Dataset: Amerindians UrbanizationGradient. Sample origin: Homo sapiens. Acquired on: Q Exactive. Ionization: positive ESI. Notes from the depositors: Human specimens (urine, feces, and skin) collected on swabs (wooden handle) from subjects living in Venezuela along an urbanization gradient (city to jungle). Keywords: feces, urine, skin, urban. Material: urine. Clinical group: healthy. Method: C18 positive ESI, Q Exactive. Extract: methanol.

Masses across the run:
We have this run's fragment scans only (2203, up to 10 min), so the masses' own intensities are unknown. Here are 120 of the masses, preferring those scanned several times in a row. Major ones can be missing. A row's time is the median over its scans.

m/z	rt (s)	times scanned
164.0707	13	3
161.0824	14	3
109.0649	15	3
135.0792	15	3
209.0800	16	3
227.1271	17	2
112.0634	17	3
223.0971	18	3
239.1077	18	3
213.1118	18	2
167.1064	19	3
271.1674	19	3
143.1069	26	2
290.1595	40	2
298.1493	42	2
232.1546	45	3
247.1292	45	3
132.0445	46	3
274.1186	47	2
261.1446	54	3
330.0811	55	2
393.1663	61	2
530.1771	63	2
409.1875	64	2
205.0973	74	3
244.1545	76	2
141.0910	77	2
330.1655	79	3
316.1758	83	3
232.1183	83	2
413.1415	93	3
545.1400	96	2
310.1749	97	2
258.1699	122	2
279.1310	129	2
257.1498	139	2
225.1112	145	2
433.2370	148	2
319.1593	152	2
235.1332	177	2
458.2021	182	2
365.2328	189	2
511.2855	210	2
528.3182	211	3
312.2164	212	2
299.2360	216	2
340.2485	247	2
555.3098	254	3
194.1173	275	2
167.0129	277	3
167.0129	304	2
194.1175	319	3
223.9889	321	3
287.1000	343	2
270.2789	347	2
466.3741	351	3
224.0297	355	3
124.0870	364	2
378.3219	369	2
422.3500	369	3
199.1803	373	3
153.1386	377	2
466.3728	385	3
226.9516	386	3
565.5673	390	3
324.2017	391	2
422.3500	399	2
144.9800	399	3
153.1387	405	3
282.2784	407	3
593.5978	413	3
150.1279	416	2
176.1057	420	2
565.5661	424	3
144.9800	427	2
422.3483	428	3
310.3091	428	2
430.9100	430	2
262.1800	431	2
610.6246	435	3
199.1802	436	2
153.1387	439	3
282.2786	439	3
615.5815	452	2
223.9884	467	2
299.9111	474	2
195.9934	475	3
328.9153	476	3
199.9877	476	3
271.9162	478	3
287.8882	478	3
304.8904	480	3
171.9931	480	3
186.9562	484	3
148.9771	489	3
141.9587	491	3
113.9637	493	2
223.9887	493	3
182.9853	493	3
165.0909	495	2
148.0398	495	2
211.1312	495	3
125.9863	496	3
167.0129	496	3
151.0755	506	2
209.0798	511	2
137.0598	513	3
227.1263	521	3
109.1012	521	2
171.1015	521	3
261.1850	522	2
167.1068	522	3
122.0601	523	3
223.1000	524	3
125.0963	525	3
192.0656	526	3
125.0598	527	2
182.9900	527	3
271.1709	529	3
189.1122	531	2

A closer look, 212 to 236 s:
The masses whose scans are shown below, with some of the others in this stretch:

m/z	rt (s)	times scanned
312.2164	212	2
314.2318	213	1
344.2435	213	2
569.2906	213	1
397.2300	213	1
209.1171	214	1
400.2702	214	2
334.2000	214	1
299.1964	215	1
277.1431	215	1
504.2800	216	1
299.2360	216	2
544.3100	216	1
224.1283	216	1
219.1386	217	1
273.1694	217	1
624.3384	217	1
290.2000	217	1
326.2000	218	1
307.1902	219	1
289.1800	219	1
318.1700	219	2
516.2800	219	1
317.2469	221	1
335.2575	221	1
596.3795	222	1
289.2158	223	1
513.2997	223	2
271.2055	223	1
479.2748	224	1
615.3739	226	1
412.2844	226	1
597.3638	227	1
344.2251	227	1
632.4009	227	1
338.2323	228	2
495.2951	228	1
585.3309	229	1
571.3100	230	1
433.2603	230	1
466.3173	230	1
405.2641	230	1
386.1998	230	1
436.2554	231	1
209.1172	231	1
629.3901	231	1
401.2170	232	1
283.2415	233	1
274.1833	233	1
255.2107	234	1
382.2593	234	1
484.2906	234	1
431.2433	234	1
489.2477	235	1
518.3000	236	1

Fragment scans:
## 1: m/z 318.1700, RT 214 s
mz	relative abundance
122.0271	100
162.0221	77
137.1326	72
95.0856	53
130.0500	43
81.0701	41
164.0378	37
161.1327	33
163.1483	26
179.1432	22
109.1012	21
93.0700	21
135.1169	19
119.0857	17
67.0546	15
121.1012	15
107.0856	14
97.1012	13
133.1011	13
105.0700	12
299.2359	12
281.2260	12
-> Tentative composition C18H24NO4+. (p = 0.59).
Peaks: 67.0546 C5H7+; 81.0701 C6H9+; 93.0700 C7H9+; 95.0856 C7H11+; 97.1012 C7H13+; 105.0700 C8H9+; 107.0856 C8H11+; 109.1012 C8H13+; 119.0857 C9H11+ (loss of C9H13NO4); 121.1012 C9H13+ (loss of C9H11NO4); 130.0500 C5H8NO3+ (loss of C13H16O); 133.1011 C10H13+ (loss of C8H11NO4); 135.1169 C10H15+ (loss of C8H9NO4); 137.1326 C10H17+ (loss of C8H7NO4); 161.1327 C12H17+ (loss of C6H7NO4); 163.1483 C12H19+ (loss of C6H5NO4); 179.1432 C12H19O+ (loss of C6H5NO3)

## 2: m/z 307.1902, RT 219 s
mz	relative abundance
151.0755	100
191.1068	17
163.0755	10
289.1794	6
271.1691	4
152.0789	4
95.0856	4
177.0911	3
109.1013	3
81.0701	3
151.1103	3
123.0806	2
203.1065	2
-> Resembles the [M+H]+ spectrum of 5'-Carboxy-alpha-chromanol (Cc1c(C)c2c(c(C)c1O)CCC(C)(CCCC(C)C(=O)O)O2, m/z 321.2060); the precursor differs by -CH2. Likely C18H26O4, observed as [M+H]+. Likely change: one CH2 fewer (demethylated form or lower homolog). The scaffold is a hypothesis.
Peaks: 81.0701 C6H9+; 95.0856 C7H11+; 109.1013 C8H13+ (loss of C10H14O4); 123.0806 C8H11O+ (loss of C10H16O3); 151.0755 C9H11O2+ (loss of C9H16O2); 289.1794 C18H25O3+ (loss of H2O)

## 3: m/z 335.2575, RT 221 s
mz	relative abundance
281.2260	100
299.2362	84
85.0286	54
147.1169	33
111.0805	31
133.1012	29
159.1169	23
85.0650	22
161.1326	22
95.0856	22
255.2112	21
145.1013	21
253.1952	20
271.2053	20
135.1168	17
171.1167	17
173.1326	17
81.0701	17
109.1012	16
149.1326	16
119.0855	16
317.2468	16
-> Composition C21H35O3+; not identified further. (p = 1.00). Likely class: Steroids and steroid derivatives.
Peaks: 81.0701 C6H9+; 85.0286 C4H5O2+; 85.0650 C5H9O+; 95.0856 C7H11+; 109.1012 C8H13+; 111.0805 C7H11O+; 119.0855 C9H11+; 133.1012 C10H13+; 135.1168 C10H15+; 145.1013 C11H13+ (loss of C10H22O3); 147.1169 C11H15+ (loss of C10H20O3); 149.1326 C11H17+ (loss of C10H18O3); 159.1169 C12H15+ (loss of C9H20O3); 161.1326 C12H17+ (loss of C9H18O3); 171.1167 C13H15+; 173.1326 C13H17+ (loss of C8H18O3); 253.1952 C19H25+; 255.2112 C19H27+; 271.2053 C19H27O+; 281.2260 C21H29+ (loss of 3 H2O); 299.2362 C21H31O+ (loss of 2 H2O); 317.2468 C21H33O2+ (loss of H2O)

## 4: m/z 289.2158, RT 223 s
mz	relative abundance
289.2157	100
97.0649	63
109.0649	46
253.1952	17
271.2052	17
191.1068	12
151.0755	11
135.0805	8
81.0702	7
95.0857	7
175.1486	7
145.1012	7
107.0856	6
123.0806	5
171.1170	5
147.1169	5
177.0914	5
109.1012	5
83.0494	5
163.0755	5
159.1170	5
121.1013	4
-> Level 3: C19H28O2 | [M+H]+ | Testosterone or isomer | CC12CCC(=O)C=C1CCC1C2CCC2(C)C(O)CCC12. Class: Lipids and lipid-like molecules > Steroids and steroid derivatives.
Peaks: 81.0702 C6H9+; 83.0494 C5H7O+; 95.0857 C7H11+ (loss of C12H18O2); 97.0649 C6H9O+ (loss of C13H20O); 107.0856 C8H11+ (loss of C11H18O2); 109.0649 C7H9O+ (loss of C12H20O); 121.1013 C9H13+ (loss of C10H16O2); 123.0806 C8H11O+ (loss of C11H18O); 145.1012 C11H13+ (loss of C8H16O2); 147.1169 C11H15+ (loss of C8H14O2); 159.1170 C12H15+ (loss of C7H14O2); 171.1170 C13H15+ (loss of C6H14O2); 175.1486 C13H19+ (loss of C6H10O2); 253.1952 C19H25+ (loss of 2 H2O); 271.2052 C19H27O+ (loss of H2O); 289.2157 precursor

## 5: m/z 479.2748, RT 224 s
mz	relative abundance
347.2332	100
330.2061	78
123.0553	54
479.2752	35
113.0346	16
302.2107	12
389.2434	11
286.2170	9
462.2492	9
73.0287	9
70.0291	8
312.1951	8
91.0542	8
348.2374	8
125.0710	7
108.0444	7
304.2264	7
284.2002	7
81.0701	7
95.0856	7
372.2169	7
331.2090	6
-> Tentative composition C25H39N2O7+. This scan alone may not settle the call. (p = 0.65).
Peaks: 70.0291 C3H4NO+; 73.0287 C3H5O2+; 81.0701 C6H9+; 91.0542 C7H7+; 95.0856 C7H11+; 108.0444 C6H6NO+; 113.0346 C4H5N2O2+; 123.0553 C6H7N2O+; 125.0710 C6H9N2O+; 284.2002 C19H26NO+ (loss of C6H13NO6); 286.2170 C19H28NO+ (loss of C6H11NO6); 302.2107 C19H28NO2+ (loss of C6H11NO5); 304.2264 C19H30NO2+ (loss of C6H9NO5); 312.1951 C20H26NO2+ (loss of C5H13NO5); 330.2061 C20H28NO3+ (loss of C5H11NO4); 347.2332 C20H31N2O3+ (loss of C5H8O4); 372.2169 C22H30NO4+ (loss of C3H9NO3); 389.2434 C22H33N2O4+ (loss of C3H6O3); 462.2492 C25H36NO7+ (loss of NH3); 479.2752 precursor

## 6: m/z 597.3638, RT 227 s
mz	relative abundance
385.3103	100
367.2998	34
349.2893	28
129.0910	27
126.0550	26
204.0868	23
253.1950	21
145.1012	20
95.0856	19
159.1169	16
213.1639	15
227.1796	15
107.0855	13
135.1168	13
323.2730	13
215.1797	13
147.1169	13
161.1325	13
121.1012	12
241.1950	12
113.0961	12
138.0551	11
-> Composition C32H53O10+; not identified further. (p = 1.00). Likely class: Steroids and steroid derivatives.
Peaks: 95.0856 C7H11+; 107.0855 C8H11+; 113.0961 C7H13O+; 121.1012 C9H13+; 129.0910 C7H13O2+; 135.1168 C10H15+; 145.1012 C11H13+; 147.1169 C11H15+; 159.1169 C12H15+; 161.1325 C12H17+; 213.1639 C16H21+; 215.1797 C16H23+; 227.1796 C17H23+; 241.1950 C18H25+; 253.1950 C19H25+; 323.2730 C24H35+; 367.2998 C26H39O+; 385.3103 C26H41O2+

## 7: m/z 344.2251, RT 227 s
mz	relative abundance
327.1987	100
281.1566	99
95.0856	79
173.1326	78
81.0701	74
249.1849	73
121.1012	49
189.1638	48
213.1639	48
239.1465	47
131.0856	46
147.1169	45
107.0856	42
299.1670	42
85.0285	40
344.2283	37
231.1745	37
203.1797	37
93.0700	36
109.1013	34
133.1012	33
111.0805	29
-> Level 4: C18H34NO3S+.
Peaks: 81.0701 C6H9+; 85.0285 C4H5O2+; 93.0700 C7H9+; 95.0856 C7H11+; 107.0856 C8H11+; 109.1013 C8H13+; 111.0805 C7H11O+; 121.1012 C9H13+; 131.0856 C10H11+; 133.1012 C10H13+; 147.1169 C11H15+; 173.1326 C13H17+; 189.1638 C14H21+; 203.1797 C15H23+; 213.1639 C16H21+; 231.1745 C16H23O+; 239.1465 C14H23OS+ (loss of C4H11NO2); 249.1849 C16H25O2+; 281.1566 C16H25O2S+; 299.1670 C16H27O3S+ (loss of C2H7N); 327.1987 C18H31O3S+ (loss of NH3); 344.2283 precursor

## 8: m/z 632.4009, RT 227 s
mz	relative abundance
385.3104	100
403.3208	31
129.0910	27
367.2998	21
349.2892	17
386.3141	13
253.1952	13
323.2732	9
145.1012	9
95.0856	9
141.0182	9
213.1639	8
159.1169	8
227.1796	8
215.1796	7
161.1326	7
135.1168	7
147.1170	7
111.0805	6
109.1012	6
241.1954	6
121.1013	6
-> Ion C32H58NO11+, likely [M+NH4]+ of C32H54O11; structure open.

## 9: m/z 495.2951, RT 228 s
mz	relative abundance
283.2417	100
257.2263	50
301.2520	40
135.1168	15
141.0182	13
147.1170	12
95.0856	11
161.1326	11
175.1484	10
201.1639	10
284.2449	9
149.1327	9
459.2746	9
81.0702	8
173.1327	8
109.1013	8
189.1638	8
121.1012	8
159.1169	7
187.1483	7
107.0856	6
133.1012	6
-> Ion C27H43O8+, likely [M+H]+ of C27H42O8; structure open. (p = 0.74). Likely class: Steroids and steroid derivatives.
Structure candidates for C27H42O8 [M+H]+, most likely first: CC(=O)C1CCC2C3CCC4CC(OC5OC(C(=O)O)C(O)C(O)C5O)CCC4(C)C3CCC12C (in silico), p=0.19; none of these, p=0.81
Peaks: 81.0702 C6H9+; 95.0856 C7H11+; 107.0856 C8H11+; 109.1013 C8H13+; 121.1012 C9H13+; 133.1012 C10H13+; 135.1168 C10H15+; 141.0182 C6H5O4+; 147.1170 C11H15+; 149.1327 C11H17+; 159.1169 C12H15+; 161.1326 C12H17+; 173.1327 C13H17+; 175.1484 C13H19+; 187.1483 C14H19+; 189.1638 C14H21+; 201.1639 C15H21+; 257.2263 C19H29+; 283.2417 C21H31+; 301.2520 C21H33O+ (loss of C6H10O7); 459.2746 C27H39O6+ (loss of 2 H2O)

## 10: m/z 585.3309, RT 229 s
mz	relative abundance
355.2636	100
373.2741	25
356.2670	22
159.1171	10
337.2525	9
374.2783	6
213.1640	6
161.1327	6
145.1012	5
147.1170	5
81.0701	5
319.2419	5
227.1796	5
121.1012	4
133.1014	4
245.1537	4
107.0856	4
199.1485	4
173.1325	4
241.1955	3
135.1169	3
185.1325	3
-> Ion C30H49O11+, likely [M+H]+ of C30H48O11; structure open. (p = 0.72). Likely class: Steroids and steroid derivatives.
Structure candidates for C30H48O11 [M+H]+, most likely first: hyocholate 6-O-(beta-glucuronate), CC(CCC(=O)O)C1CCC2C3C(O)C(OC4OC(C(=O)O)C(O)C(O)C4O)C4CC(O)CCC4(C)C3CCC12C, p=0.08; CC(CCC(=O)O)C1CCC2C3C(OC4OC(C(=O)O)C(O)C(O)C4O)C(O)C4CC(O)CCC4(C)C3CCC12C, p=0.06; none of these, p=0.86
Peaks: 81.0701 C6H9+; 145.1012 C11H13+; 147.1170 C11H15+; 159.1171 C12H15+; 161.1327 C12H17+; 213.1640 C16H21+; 227.1796 C17H23+; 319.2419 C24H31+; 355.2636 C24H35O2+; 373.2741 C24H37O3+

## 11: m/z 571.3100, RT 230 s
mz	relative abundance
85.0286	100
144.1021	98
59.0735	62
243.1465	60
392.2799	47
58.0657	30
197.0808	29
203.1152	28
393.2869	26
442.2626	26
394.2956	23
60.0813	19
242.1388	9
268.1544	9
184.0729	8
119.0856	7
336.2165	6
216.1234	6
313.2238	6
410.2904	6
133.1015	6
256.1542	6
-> Fragments with one fitting formula: 144.1021 C7H14NO2+, 133.1015 C10H13+, 119.0856 C9H11+, 85.0286 C4H5O2+, 60.0813 C3H10N+, 58.0657 C3H8N+.

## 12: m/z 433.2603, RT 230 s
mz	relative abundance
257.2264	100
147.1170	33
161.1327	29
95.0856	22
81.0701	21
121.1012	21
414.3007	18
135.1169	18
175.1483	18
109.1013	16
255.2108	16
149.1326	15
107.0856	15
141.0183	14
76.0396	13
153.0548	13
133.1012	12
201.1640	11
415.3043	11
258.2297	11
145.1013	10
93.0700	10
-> Tentative composition C21H38NO8+. What was isolated is the M+1 isotope of that ion. (p = 0.65)

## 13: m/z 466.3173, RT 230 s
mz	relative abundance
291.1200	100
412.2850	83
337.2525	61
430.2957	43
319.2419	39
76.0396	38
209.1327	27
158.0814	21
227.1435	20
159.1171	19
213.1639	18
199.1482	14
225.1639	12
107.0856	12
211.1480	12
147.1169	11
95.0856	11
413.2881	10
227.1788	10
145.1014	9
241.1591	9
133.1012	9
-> Composition C26H44NO6+; not identified further. (p = 1.00). Likely class: Steroids and steroid derivatives.
Peaks: 76.0396 C2H6NO2+; 95.0856 C7H11+; 107.0856 C8H11+; 133.1012 C10H13+; 145.1014 C11H13+; 147.1169 C11H15+; 158.0814 C7H12NO3+; 159.1171 C12H15+; 199.1482 C15H19+; 209.1327 C16H17+; 211.1480 C16H19+; 213.1639 C16H21+; 225.1639 C17H21+; 227.1435 C16H19O+; 227.1788 C17H23+; 241.1591 C17H21O+; 319.2419 C24H31+; 337.2525 C24H33O+; 412.2850 C26H38NO3+ (loss of 3 H2O); 430.2957 C26H40NO4+ (loss of 2 H2O)

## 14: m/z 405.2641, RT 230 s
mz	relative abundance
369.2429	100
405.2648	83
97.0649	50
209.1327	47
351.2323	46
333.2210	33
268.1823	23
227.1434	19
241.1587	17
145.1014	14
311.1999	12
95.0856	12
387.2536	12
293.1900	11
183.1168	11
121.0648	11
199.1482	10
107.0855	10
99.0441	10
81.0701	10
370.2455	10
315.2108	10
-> [M+H]+ of C24H36O5; a weak lead is 7alpha,12alpha-dihydroxy-3-oxochol-4-en-24-oate, CC(CCC(=O)O)C1CCC2C3C(O)CC4=CC(=O)CCC4(C)C3CC(O)C12C or something close to it. (p = 0.51). Likely class: Steroids and steroid derivatives.
Structure candidates for C24H36O5 [M+H]+, most likely first: 7alpha,12alpha-dihydroxy-3-oxochol-4-en-24-oate, CC(CCC(=O)O)C1CCC2C3C(O)CC4=CC(=O)CCC4(C)C3CC(O)C12C, p=0.36; 3alpha,12alpha-Dihydroxy-6-oxo-5beta-chol-7-en-24-oic Acid, CC(CCC(=O)O)C1CCC2C3=CC(=O)C4CC(O)CCC4(C)C3CC(O)C21C, p=0.12; none of these, p=0.52
Peaks: 81.0701 C6H9+; 95.0856 C7H11+; 97.0649 C6H9O+; 99.0441 C5H7O2+; 107.0855 C8H11+; 121.0648 C8H9O+; 145.1014 C11H13+; 183.1168 C14H15+; 199.1482 C15H19+; 209.1327 C16H17+; 227.1434 C16H19O+ (loss of C8H18O4); 241.1587 C17H21O+ (loss of C7H16O4); 268.1823 C19H24O+•; 293.1900 C21H25O+; 311.1999 C21H27O2+; 315.2108 C24H27+; 333.2210 C24H29O+; 351.2323 C24H31O2+ (loss of 3 H2O); 369.2429 C24H33O3+ (loss of 2 H2O); 387.2536 C24H35O4+ (loss of H2O); 405.2648 precursor

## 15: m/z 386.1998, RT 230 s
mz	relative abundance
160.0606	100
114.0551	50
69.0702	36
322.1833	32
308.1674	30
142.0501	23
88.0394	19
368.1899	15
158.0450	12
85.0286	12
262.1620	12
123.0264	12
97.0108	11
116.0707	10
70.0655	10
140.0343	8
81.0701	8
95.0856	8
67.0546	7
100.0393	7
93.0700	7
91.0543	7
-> Tentative composition C19H32NO5S+. (p = 0.81).
Peaks: 67.0546 C5H7+; 69.0702 C5H9+; 70.0655 C4H8N+; 81.0701 C6H9+; 85.0286 C4H5O2+; 88.0394 C3H6NO2+; 91.0543 C7H7+; 93.0700 C7H9+; 95.0856 C7H11+; 97.0108 C5H5S+; 100.0393 C4H6NO2+; 114.0551 C5H8NO2+; 116.0707 C5H10NO2+; 123.0264 C7H7S+; 140.0343 C6H6NO3+; 142.0501 C6H8NO3+; 158.0450 C6H8NO4+; 160.0606 C6H10NO4+; 262.1620 C16H24NS+ (loss of C3H8O5); 308.1674 C17H26NO2S+ (loss of C2H6O3); 322.1833 C18H28NO2S+ (loss of CH2O2 + H2O); 368.1899 C19H30NO4S+ (loss of H2O)

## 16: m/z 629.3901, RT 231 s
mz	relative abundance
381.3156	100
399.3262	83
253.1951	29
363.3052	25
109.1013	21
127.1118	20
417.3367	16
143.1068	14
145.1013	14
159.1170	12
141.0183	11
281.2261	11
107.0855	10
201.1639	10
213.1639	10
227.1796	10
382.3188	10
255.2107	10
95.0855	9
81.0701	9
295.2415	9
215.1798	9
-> Ion C33H57O11+, likely [M+H]+ of C33H56O11; structure open. (p = 0.93). Likely class: Steroids and steroid derivatives.
Peaks: 81.0701 C6H9+; 95.0855 C7H11+; 107.0855 C8H11+; 109.1013 C8H13+; 127.1118 C8H15O+; 141.0183 C6H5O4+; 143.1068 C8H15O2+; 145.1013 C11H13+; 159.1170 C12H15+; 201.1639 C15H21+; 213.1639 C16H21+; 215.1798 C16H23+; 227.1796 C17H23+; 253.1951 C19H25+; 255.2107 C19H27+; 281.2261 C21H29+; 295.2415 C22H31+; 399.3262 C27H43O2+; 417.3367 C27H45O3+

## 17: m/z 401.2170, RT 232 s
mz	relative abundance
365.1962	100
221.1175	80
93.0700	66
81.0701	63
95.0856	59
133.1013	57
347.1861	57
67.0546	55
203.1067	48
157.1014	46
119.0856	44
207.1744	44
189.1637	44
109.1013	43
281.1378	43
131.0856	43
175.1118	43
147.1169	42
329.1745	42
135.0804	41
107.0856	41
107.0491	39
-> Ion C20H33O8+, likely [M+H]+ of C20H32O8; structure open. (p = 0.80).
Structure candidates for C20H32O8 [M+H]+, most likely first: CCCCCC(O)C=CC1OOC(C=CC(O)CCCC(=O)O)C2CC1OO2, p=0.18; Ryanodol, CC1CCC2(O)C3(C)CC4(O)OC2(C1O)C1(O)C3(O)C(O)C(O)(C(C)C)C41C, p=0.12; CCCCCC(O)C=CC1OC(O)(C(=O)C=CC(O)CCCC(=O)O)CC1O, p=0.04; none of these, p=0.66
Peaks: 67.0546 C5H7+; 81.0701 C6H9+; 93.0700 C7H9+; 95.0856 C7H11+; 107.0491 C7H7O+; 107.0856 C8H11+; 109.1013 C8H13+; 119.0856 C9H11+; 131.0856 C10H11+; 133.1013 C10H13+; 135.0804 C9H11O+; 147.1169 C11H15+; 157.1014 C12H13+; 175.1118 C12H15O+; 189.1637 C14H21+; 203.1067 C13H15O2+; 207.1744 C14H23O+ (loss of C6H10O7); 221.1175 C13H17O3+ (loss of C7H16O5); 281.1378 C15H21O5+ (loss of C5H12O3); 329.1745 C20H25O4+; 347.1861 C20H27O5+ (loss of 3 H2O); 365.1962 C20H29O6+ (loss of 2 H2O)

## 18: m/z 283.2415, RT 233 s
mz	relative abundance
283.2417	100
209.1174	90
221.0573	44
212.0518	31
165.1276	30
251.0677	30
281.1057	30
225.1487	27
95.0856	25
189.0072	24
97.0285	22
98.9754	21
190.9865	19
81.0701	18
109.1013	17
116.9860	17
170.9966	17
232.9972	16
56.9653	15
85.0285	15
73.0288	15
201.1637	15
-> Composition C21H31+; not identified further. This scan alone may not settle the call. Much of the strong signal is not assigned to this ion.

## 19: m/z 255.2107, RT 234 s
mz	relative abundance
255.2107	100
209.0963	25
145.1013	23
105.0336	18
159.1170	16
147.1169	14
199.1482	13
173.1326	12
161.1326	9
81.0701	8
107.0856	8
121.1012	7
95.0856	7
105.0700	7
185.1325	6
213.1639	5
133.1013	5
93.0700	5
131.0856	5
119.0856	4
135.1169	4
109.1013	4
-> Tentative composition C19H27+. (p = 0.74).
Structure candidates for C19H30O2 [M+H-2H2O]+, most likely first: CC12C=CCC1C1C(O)CC3CC(O)CCC3(C)C1CC2, p=0.08; CC12CCC3C(CCC4CC(O)CCC43C)C1C=CC2O (in silico), p=0.03; none of these, p=0.89
Peaks: 81.0701 C6H9+ (loss of C13H18); 93.0700 C7H9+ (loss of C12H18); 95.0856 C7H11+ (loss of C12H16); 105.0700 C8H9+ (loss of C11H18); 107.0856 C8H11+ (loss of C11H16); 109.1013 C8H13+ (loss of C11H14); 119.0856 C9H11+ (loss of C10H16); 121.1012 C9H13+ (loss of C10H14); 131.0856 C10H11+ (loss of C9H16); 133.1013 C10H13+ (loss of C9H14); 135.1169 C10H15+ (loss of C9H12); 145.1013 C11H13+ (loss of C8H14); 147.1169 C11H15+ (loss of C8H12); 159.1170 C12H15+ (loss of C7H12); 161.1326 C12H17+ (loss of C7H10); 173.1326 C13H17+ (loss of C6H10); 185.1325 C14H17+ (loss of C5H10); 199.1482 C15H19+ (loss of C4H8); 213.1639 C16H21+ (loss of C3H6); 255.2107 precursor

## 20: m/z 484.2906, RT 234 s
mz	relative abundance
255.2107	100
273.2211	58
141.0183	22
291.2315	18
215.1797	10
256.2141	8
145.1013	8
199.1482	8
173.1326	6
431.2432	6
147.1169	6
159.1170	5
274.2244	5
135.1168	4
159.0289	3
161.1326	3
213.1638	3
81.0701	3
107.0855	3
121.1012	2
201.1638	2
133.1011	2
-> [M+NH4]+ of C25H38O8; probably Androsterone glucuronide, CC12CCC3C(CCC4CC(OC5OC(C(=O)O)C(O)C(O)C5O)CCC43C)C1CCC2=O or a near isomer. (p = 0.75). Likely class: Steroids and steroid derivatives.
Peaks: 135.1168 C10H15+; 141.0183 C6H5O4+; 145.1013 C11H13+; 147.1169 C11H15+; 159.1170 C12H15+; 173.1326 C13H17+; 199.1482 C15H19+; 215.1797 C16H23+; 255.2107 C19H27+; 273.2211 C19H29O+; 291.2315 C19H31O2+ (loss of C6H11NO6); 431.2432 C25H35O6+ (loss of 2 H2O + NH3)

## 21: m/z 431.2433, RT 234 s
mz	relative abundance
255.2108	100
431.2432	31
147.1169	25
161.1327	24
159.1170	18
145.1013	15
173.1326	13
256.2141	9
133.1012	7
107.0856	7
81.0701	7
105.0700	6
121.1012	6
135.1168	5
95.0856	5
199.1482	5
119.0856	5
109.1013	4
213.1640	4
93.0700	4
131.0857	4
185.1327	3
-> Comes out with scan 20, and the two masses fit one molecule, C25H38O8, as [M+NH4]+ there and [M+H-2H2O]+ here. [M+H-2H2O]+ of C25H38O8; probably Androsterone glucuronide, CC12CCC3C(CCC4CC(OC5OC(C(=O)O)C(O)C(O)C5O)CCC43C)C1CCC2=O or a near isomer. (p = 0.82).
Peaks: 81.0701 C6H9+; 93.0700 C7H9+; 95.0856 C7H11+; 105.0700 C8H9+; 107.0856 C8H11+; 109.1013 C8H13+; 119.0856 C9H11+; 121.1012 C9H13+; 133.1012 C10H13+; 135.1168 C10H15+; 145.1013 C11H13+; 147.1169 C11H15+; 159.1170 C12H15+; 161.1327 C12H17+; 173.1326 C13H17+; 199.1482 C15H19+; 213.1640 C16H21+; 255.2108 C19H27+ (loss of C6H8O6); 431.2432 precursor

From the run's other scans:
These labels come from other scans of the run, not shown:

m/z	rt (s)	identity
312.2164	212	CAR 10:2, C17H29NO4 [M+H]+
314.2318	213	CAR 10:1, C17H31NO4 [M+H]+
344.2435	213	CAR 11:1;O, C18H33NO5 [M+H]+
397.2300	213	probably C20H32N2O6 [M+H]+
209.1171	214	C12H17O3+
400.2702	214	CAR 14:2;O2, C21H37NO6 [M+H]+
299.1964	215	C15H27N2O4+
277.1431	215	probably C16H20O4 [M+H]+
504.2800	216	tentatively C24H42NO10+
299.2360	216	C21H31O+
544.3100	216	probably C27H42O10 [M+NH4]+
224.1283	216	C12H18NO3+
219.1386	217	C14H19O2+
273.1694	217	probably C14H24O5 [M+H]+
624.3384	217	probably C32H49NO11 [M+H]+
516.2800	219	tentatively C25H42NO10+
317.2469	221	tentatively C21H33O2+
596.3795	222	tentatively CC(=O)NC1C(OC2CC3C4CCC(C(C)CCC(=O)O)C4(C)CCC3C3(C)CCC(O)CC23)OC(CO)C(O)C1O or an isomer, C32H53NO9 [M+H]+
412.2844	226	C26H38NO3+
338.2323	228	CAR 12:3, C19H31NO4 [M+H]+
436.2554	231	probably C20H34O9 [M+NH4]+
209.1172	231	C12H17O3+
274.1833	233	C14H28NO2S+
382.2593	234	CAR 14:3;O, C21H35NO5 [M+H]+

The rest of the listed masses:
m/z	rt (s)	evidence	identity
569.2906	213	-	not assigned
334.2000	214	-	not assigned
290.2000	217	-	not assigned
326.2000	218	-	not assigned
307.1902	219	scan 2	probably C18H26O4 [M+H]+
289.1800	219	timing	probably [M+H-H2O]+ of the molecule that gives 307.1902 (C18H26O4)
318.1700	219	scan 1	tentatively C18H24NO4+
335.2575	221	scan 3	C21H35O3+
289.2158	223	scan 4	tentatively Testosterone or an isomer, C19H28O2 [M+H]+
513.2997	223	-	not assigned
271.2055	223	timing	probably [M+H-H2O]+ of the molecule that gives 289.2158 (tentatively Testosterone or an isomer)
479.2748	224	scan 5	tentatively C25H39N2O7+
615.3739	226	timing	probably [M+H]+ of the molecule that gives 632.4009 (C32H54O11)
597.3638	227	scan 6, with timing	probably [M+H-H2O]+ of the molecule that gives 632.4009 (C32H54O11)
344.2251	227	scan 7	C18H34NO3S+
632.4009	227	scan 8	probably C32H54O11 [M+NH4]+
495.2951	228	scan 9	probably C27H42O8 [M+H]+
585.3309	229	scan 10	probably C30H48O11 [M+H]+
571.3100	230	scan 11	not assigned
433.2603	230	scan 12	perhaps an isotope peak of C21H38NO8+
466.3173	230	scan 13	C26H44NO6+
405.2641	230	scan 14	tentatively 7alpha,12alpha-dihydroxy-3-oxochol-4-en-24-oate or an isomer, C24H36O5 [M+H]+
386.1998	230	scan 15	tentatively C19H32NO5S+
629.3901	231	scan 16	probably C33H56O11 [M+H]+
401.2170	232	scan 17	probably C20H32O8 [M+H]+
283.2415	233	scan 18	probably C21H31+ (the spectrum may be mixed)
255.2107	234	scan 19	tentatively C19H27+
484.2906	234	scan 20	likely Androsterone glucuronide or an isomer, C25H38O8 [M+NH4]+
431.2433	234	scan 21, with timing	probably [M+H-2H2O]+ of the molecule that gives 484.2906 (likely Androsterone glucuronide or an isomer)
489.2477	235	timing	probably [M+Na]+ of the molecule that gives 484.2906 (likely Androsterone glucuronide or an isomer)
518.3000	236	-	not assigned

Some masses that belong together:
- At 219 s, 2 masses probably come from one molecule, C18H26O4: 307.1902 [M+H]+ and 289.1800 [M+H-H2O]+.
- At 223 s, 2 masses probably come from one molecule, tentatively Testosterone or an isomer (C19H28O2): 289.2158 [M+H]+ and 271.2055 [M+H-H2O]+.
- At 227 s, 3 masses probably come from one molecule, C32H54O11: 632.4009 [M+NH4]+, 615.3739 [M+H]+ and 597.3638 [M+H-H2O]+.
- At 234 s, 3 masses probably come from one molecule, likely Androsterone glucuronide or an isomer (C25H38O8): 484.2906 [M+NH4]+, 489.2477 [M+Na]+ and 431.2433 [M+H-2H2O]+.